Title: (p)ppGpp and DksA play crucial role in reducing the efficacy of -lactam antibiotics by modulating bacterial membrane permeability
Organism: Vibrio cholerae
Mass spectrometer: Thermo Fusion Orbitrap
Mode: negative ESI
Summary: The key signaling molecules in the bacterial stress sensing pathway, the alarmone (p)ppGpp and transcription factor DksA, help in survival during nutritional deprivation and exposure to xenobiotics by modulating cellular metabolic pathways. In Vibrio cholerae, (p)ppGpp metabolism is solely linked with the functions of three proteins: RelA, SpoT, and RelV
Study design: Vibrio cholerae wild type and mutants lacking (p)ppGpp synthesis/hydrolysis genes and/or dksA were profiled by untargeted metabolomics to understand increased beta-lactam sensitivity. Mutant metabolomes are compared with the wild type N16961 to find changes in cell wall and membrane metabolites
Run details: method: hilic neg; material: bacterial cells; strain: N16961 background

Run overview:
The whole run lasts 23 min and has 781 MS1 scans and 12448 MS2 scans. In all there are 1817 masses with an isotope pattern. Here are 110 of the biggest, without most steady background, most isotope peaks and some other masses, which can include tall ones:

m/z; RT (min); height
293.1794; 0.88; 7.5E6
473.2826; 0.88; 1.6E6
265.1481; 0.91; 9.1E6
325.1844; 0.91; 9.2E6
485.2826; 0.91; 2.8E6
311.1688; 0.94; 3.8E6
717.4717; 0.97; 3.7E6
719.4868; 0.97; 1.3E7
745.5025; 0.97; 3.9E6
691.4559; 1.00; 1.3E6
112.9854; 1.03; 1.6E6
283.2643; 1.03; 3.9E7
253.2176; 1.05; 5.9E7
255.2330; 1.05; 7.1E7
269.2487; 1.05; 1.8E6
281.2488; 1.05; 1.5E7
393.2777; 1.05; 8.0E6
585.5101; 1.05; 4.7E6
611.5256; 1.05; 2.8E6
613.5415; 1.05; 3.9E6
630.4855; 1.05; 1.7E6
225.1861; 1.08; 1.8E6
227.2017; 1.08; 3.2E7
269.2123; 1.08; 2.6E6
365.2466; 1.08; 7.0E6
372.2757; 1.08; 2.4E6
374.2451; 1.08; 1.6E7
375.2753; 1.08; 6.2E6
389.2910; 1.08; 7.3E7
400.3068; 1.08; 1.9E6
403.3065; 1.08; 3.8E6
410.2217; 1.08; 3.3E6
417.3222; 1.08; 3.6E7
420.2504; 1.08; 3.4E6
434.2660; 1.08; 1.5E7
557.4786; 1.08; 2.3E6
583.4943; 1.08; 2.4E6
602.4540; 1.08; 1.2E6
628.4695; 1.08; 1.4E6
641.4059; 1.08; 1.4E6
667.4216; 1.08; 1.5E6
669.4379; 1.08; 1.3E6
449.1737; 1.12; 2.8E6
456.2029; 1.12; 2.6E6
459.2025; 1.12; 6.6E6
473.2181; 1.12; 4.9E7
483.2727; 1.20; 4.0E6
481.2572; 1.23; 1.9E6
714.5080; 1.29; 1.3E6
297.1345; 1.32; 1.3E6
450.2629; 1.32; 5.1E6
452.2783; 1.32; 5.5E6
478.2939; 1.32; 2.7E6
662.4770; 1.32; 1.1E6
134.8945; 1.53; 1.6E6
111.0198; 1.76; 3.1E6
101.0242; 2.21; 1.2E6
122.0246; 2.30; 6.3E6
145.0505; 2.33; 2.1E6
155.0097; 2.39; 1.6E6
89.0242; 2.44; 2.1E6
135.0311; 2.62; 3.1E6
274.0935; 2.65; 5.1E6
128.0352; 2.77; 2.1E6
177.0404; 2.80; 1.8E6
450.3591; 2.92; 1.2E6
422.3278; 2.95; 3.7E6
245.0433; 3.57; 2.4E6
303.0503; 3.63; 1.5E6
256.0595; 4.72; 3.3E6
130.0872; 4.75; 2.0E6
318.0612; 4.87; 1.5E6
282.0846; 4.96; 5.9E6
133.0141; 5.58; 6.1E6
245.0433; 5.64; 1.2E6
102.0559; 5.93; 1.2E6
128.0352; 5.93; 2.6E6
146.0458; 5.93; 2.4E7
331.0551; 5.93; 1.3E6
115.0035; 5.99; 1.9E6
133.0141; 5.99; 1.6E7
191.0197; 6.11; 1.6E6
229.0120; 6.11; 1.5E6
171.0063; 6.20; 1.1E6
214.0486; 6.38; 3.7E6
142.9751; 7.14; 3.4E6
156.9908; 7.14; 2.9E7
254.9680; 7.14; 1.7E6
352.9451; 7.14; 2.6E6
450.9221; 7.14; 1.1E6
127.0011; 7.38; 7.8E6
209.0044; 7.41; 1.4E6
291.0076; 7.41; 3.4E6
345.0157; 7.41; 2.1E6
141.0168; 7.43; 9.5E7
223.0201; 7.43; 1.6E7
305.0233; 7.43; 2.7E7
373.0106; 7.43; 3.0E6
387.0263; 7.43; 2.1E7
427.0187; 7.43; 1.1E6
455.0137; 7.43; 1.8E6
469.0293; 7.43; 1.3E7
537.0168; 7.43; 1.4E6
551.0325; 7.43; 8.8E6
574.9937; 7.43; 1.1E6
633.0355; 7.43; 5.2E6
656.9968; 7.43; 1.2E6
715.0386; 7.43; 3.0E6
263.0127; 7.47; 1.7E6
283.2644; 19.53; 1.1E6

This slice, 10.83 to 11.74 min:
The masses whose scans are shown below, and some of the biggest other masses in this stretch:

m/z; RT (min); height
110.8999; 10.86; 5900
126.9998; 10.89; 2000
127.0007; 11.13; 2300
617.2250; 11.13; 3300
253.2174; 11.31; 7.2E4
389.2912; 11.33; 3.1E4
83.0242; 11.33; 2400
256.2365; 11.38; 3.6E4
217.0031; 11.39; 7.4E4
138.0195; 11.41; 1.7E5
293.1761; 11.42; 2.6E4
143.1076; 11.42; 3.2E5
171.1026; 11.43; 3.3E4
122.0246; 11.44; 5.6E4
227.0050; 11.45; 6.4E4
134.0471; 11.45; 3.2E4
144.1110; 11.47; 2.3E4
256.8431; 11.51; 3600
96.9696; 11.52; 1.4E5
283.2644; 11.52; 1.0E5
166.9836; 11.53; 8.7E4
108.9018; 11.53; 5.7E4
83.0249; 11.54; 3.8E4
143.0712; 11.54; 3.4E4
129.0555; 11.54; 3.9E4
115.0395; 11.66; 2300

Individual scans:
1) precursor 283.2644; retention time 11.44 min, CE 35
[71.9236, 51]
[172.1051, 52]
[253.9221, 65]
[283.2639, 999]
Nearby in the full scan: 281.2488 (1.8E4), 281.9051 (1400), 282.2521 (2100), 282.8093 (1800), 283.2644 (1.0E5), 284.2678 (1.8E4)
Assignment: Tentative composition C18H35O2-.

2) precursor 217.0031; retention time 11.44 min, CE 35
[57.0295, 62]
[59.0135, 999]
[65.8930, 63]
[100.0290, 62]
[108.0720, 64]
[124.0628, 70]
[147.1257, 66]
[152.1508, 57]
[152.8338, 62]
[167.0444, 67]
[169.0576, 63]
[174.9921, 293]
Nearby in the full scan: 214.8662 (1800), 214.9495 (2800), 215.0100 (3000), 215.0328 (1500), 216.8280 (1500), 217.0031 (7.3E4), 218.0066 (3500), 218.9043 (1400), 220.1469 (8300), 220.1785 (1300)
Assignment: Neutral losses: C2H2O to 174.9921. Ranked ion formulas (unconfirmed): C4H11O6P2- 0.17. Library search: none.

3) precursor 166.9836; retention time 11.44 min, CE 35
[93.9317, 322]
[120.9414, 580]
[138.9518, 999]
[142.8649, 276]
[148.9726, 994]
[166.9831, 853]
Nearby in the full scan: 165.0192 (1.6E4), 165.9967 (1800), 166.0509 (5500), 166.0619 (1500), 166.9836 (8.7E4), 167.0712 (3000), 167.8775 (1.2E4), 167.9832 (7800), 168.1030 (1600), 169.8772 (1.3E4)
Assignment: Reads as inorganic or metal-containing ion. (p = 0.65)

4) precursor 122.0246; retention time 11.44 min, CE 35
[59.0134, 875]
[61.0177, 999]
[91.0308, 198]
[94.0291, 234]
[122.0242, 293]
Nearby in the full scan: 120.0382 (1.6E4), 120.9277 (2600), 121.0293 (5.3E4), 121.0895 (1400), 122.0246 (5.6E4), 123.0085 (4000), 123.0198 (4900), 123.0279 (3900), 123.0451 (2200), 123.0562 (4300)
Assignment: The ion is C6H4NO2-. This scan alone may not settle the call.

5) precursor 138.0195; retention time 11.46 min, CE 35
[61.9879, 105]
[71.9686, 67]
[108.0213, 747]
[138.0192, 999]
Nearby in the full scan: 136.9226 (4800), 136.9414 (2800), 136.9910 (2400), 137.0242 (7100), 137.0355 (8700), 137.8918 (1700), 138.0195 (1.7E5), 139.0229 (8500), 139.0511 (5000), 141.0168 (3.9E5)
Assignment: Tentative composition C6H4NO3-.

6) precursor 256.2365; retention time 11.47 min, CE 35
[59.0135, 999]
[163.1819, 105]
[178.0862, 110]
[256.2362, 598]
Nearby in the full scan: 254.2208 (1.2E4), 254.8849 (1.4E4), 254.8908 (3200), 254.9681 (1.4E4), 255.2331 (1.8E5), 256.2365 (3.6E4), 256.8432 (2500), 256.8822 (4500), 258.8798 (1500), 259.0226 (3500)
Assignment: Likely formula C16H32O2 ([M-H]-, ion C16H31O2-). The selected precursor is its M+1 isotope peak. (p = 0.88)

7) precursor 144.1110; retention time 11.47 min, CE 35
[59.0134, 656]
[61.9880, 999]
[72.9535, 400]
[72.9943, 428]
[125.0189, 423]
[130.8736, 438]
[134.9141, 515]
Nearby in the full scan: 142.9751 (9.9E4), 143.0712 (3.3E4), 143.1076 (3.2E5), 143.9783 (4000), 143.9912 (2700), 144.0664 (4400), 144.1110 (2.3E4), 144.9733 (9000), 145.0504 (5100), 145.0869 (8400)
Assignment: Tentative composition C8H15O2-. The selected precursor is its M+1 isotope peak.

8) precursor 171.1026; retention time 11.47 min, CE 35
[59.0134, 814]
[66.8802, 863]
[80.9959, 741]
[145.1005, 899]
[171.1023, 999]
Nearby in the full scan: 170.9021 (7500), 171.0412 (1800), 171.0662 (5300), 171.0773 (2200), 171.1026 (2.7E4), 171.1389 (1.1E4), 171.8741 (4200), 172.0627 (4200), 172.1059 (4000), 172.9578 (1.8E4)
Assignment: The ion is C9H15O3-. This scan alone may not settle the call. Much of the strong signal is not assigned to this ion. The spectrum may be mixed.

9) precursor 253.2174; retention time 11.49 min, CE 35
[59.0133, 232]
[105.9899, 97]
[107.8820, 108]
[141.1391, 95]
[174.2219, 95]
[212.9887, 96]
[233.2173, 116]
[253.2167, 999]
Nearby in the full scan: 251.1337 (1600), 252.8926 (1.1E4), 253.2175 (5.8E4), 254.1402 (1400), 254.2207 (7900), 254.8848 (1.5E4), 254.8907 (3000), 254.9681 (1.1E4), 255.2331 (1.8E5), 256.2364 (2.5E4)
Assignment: Tentative composition C16H29O2-.

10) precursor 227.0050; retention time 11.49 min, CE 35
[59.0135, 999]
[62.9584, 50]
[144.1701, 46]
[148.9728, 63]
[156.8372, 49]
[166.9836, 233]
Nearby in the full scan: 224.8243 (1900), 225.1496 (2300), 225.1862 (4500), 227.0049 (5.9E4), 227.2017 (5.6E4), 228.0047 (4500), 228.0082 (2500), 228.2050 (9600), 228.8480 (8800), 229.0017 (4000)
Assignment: Neutral losses: C2H4O2 to 166.9836. Ranked ion formulas (unconfirmed): C6H11O5S2- 0.57; C8H8N2O2PS- 0.10. The first would be C6H12O5S2 as [M-H]-. Assuming C6H11O5S2-: fragment formulas: 166.9836 C4H7O3S2-, 148.9728 C4H5O2S2-, 59.0135 C2H3O2-. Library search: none.

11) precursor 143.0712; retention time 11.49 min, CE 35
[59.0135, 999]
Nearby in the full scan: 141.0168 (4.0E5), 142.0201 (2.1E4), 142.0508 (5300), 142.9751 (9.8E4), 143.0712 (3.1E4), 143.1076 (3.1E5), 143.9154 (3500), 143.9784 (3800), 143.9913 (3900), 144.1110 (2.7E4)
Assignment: Likely formula C7H12O3 ([M-H]-, ion C7H11O3-). (p = 0.87) The spectrum may be mixed.
Peaks:
- 59.0135 = C2H3O2- (C5H8O lost)

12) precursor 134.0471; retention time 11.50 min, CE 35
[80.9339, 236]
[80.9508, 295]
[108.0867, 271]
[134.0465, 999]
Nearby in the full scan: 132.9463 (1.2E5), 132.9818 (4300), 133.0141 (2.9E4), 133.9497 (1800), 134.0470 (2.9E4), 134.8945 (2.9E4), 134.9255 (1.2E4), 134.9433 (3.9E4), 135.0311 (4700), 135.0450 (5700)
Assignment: Tentative composition C5H4N5-. This scan alone may not settle the call.

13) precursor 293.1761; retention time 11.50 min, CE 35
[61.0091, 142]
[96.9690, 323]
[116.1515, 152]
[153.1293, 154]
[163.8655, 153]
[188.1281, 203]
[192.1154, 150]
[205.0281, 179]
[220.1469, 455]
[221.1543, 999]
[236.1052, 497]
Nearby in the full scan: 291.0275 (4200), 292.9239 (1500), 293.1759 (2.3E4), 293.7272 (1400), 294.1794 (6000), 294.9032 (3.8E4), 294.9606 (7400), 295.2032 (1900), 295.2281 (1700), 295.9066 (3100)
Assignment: The ion is C17H25O4-. This scan alone may not settle the call. (p = 0.98).
Peaks:
- 192.1154 = C12H16O2-•
- 220.1469 = C14H20O2-•
- 221.1543 = C14H21O2- (C3H4O2 lost)
- 236.1052 = C13H16O4-•

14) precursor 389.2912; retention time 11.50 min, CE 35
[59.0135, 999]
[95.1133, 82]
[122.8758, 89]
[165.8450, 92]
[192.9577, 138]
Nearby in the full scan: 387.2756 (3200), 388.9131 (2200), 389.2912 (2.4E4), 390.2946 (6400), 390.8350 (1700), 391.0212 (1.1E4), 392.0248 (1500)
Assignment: Tentative composition C21H41O6-. (p = 0.85).
Peaks:
- 59.0135 = C2H3O2-

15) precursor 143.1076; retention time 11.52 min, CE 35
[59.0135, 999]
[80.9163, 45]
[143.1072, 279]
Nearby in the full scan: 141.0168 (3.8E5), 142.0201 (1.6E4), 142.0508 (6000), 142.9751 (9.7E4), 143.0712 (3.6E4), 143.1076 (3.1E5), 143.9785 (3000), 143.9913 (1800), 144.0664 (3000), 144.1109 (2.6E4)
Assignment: Likely formula C8H16O2 ([M-H]-, ion C8H15O2-). (p = 0.79).
Peaks:
- 59.0135 = C2H3O2- (C6H12 lost)
- 143.1072 = precursor
Structure candidates for C8H16O2 [M-H]-, most likely first:
- octanoate, CCCCCCCC(=O)O 0.33
- Hexyl acetate, CCCCCCOC(C)=O 0.04
- not listed 0.63

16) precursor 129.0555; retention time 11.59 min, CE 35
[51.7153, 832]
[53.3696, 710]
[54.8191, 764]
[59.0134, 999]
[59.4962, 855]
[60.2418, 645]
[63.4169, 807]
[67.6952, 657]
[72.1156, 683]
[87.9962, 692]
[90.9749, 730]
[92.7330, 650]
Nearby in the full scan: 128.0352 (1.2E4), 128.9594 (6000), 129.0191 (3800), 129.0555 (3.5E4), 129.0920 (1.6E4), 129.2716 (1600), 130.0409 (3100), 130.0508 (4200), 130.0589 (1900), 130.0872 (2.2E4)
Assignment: The ion is C6H9O3-. This scan alone may not settle the call. Much of the strong signal is not assigned to this ion.

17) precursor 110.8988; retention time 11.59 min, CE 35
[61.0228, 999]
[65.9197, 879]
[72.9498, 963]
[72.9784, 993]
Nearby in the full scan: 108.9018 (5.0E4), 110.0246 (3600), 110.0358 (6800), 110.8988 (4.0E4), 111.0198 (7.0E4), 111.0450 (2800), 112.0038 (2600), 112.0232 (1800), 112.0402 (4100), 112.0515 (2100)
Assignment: Reads as inorganic or metal-containing ion. (p = 0.65) The spectrum may be mixed.

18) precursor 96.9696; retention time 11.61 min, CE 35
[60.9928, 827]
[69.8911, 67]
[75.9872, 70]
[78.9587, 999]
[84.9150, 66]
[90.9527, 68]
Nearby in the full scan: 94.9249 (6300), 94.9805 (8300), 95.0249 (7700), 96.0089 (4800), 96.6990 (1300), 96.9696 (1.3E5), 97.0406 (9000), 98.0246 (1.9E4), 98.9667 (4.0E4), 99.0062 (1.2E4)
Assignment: Reads as inorganic or metal-containing ion. (p = 0.65)

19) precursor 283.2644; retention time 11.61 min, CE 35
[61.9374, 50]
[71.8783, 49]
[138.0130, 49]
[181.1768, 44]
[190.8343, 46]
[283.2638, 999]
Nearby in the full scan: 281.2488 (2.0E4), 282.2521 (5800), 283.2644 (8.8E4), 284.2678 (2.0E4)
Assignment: Tentative composition C18H35O2-. This scan alone may not settle the call.

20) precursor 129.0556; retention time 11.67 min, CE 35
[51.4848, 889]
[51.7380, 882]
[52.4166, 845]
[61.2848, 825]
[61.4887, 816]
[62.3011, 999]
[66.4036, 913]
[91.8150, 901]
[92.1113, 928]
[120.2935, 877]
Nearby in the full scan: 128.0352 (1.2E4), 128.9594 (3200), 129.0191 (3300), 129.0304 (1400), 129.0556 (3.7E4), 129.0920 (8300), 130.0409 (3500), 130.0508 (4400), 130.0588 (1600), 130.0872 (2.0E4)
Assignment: The ion is C6H9O3-. This scan alone may not settle the call. Much of the strong signal is not assigned to this ion.

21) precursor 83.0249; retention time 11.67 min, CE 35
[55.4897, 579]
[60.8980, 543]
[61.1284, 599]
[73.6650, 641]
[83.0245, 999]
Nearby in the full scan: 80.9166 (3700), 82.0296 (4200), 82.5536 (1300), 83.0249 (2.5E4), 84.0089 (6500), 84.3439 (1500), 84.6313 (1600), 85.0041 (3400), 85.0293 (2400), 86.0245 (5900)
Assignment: Tentative composition C3H3N2O-. This scan alone may not settle the call. Much of the strong signal is not assigned to this ion.

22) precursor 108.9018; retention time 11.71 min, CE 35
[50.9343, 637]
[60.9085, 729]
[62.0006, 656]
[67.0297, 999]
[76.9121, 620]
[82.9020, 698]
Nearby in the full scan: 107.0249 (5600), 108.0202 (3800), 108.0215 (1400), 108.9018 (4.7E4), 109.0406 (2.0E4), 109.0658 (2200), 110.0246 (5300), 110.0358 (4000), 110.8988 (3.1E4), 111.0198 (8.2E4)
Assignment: Reads as inorganic or metal-containing ion. (p = 0.65)

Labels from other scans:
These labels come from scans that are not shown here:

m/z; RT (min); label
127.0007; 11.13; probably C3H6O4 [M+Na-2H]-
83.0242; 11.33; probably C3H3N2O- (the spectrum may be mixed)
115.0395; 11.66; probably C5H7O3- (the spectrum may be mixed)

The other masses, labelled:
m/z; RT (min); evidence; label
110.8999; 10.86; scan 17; probably an inorganic or metal-containing ion
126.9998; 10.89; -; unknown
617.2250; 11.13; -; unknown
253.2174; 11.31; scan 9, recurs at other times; tentatively C16H29O2- (perhaps background, or a peak's tail)
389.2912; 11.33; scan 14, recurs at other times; tentatively C21H41O6- (perhaps background, or a peak's tail)
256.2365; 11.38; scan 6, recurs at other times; perhaps an isotope peak of C16H31O2- (perhaps background, or a peak's tail)
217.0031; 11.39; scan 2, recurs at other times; unknown (perhaps background, or a peak's tail)
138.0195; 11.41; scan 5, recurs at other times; tentatively C6H4NO3- (perhaps background, or a peak's tail)
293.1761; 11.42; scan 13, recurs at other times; probably C17H25O4- (perhaps background, or a peak's tail)
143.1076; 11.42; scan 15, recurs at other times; probably C8H16O2 [M-H]- (perhaps background, or a peak's tail)
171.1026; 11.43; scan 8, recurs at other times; probably C9H15O3- (the spectrum may be mixed) (perhaps background, or a peak's tail)
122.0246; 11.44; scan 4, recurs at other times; probably C6H4NO2- (perhaps background, or a peak's tail)
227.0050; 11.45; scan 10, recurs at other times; unknown (perhaps background, or a peak's tail)
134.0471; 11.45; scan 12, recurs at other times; tentatively C5H4N5- (perhaps background, or a peak's tail)
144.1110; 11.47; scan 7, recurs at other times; perhaps an isotope peak of C8H15O2- (perhaps background, or a peak's tail)
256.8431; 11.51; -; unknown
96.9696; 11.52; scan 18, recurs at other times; probably an inorganic or metal-containing ion (perhaps background, or a peak's tail)
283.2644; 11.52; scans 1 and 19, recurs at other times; tentatively C18H35O2- (perhaps background, or a peak's tail)
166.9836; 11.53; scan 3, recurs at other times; probably an inorganic or metal-containing ion (perhaps background, or a peak's tail)
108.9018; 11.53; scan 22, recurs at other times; probably an inorganic or metal-containing ion (perhaps background, or a peak's tail)
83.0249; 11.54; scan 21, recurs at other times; tentatively C3H3N2O- (the spectrum may be mixed) (perhaps background, or a peak's tail)
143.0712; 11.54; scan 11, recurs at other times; probably C7H12O3 [M-H]- (the spectrum may be mixed) (perhaps background, or a peak's tail)
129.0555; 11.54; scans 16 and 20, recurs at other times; probably C6H9O3- (the spectrum may be mixed) (perhaps background, or a peak's tail)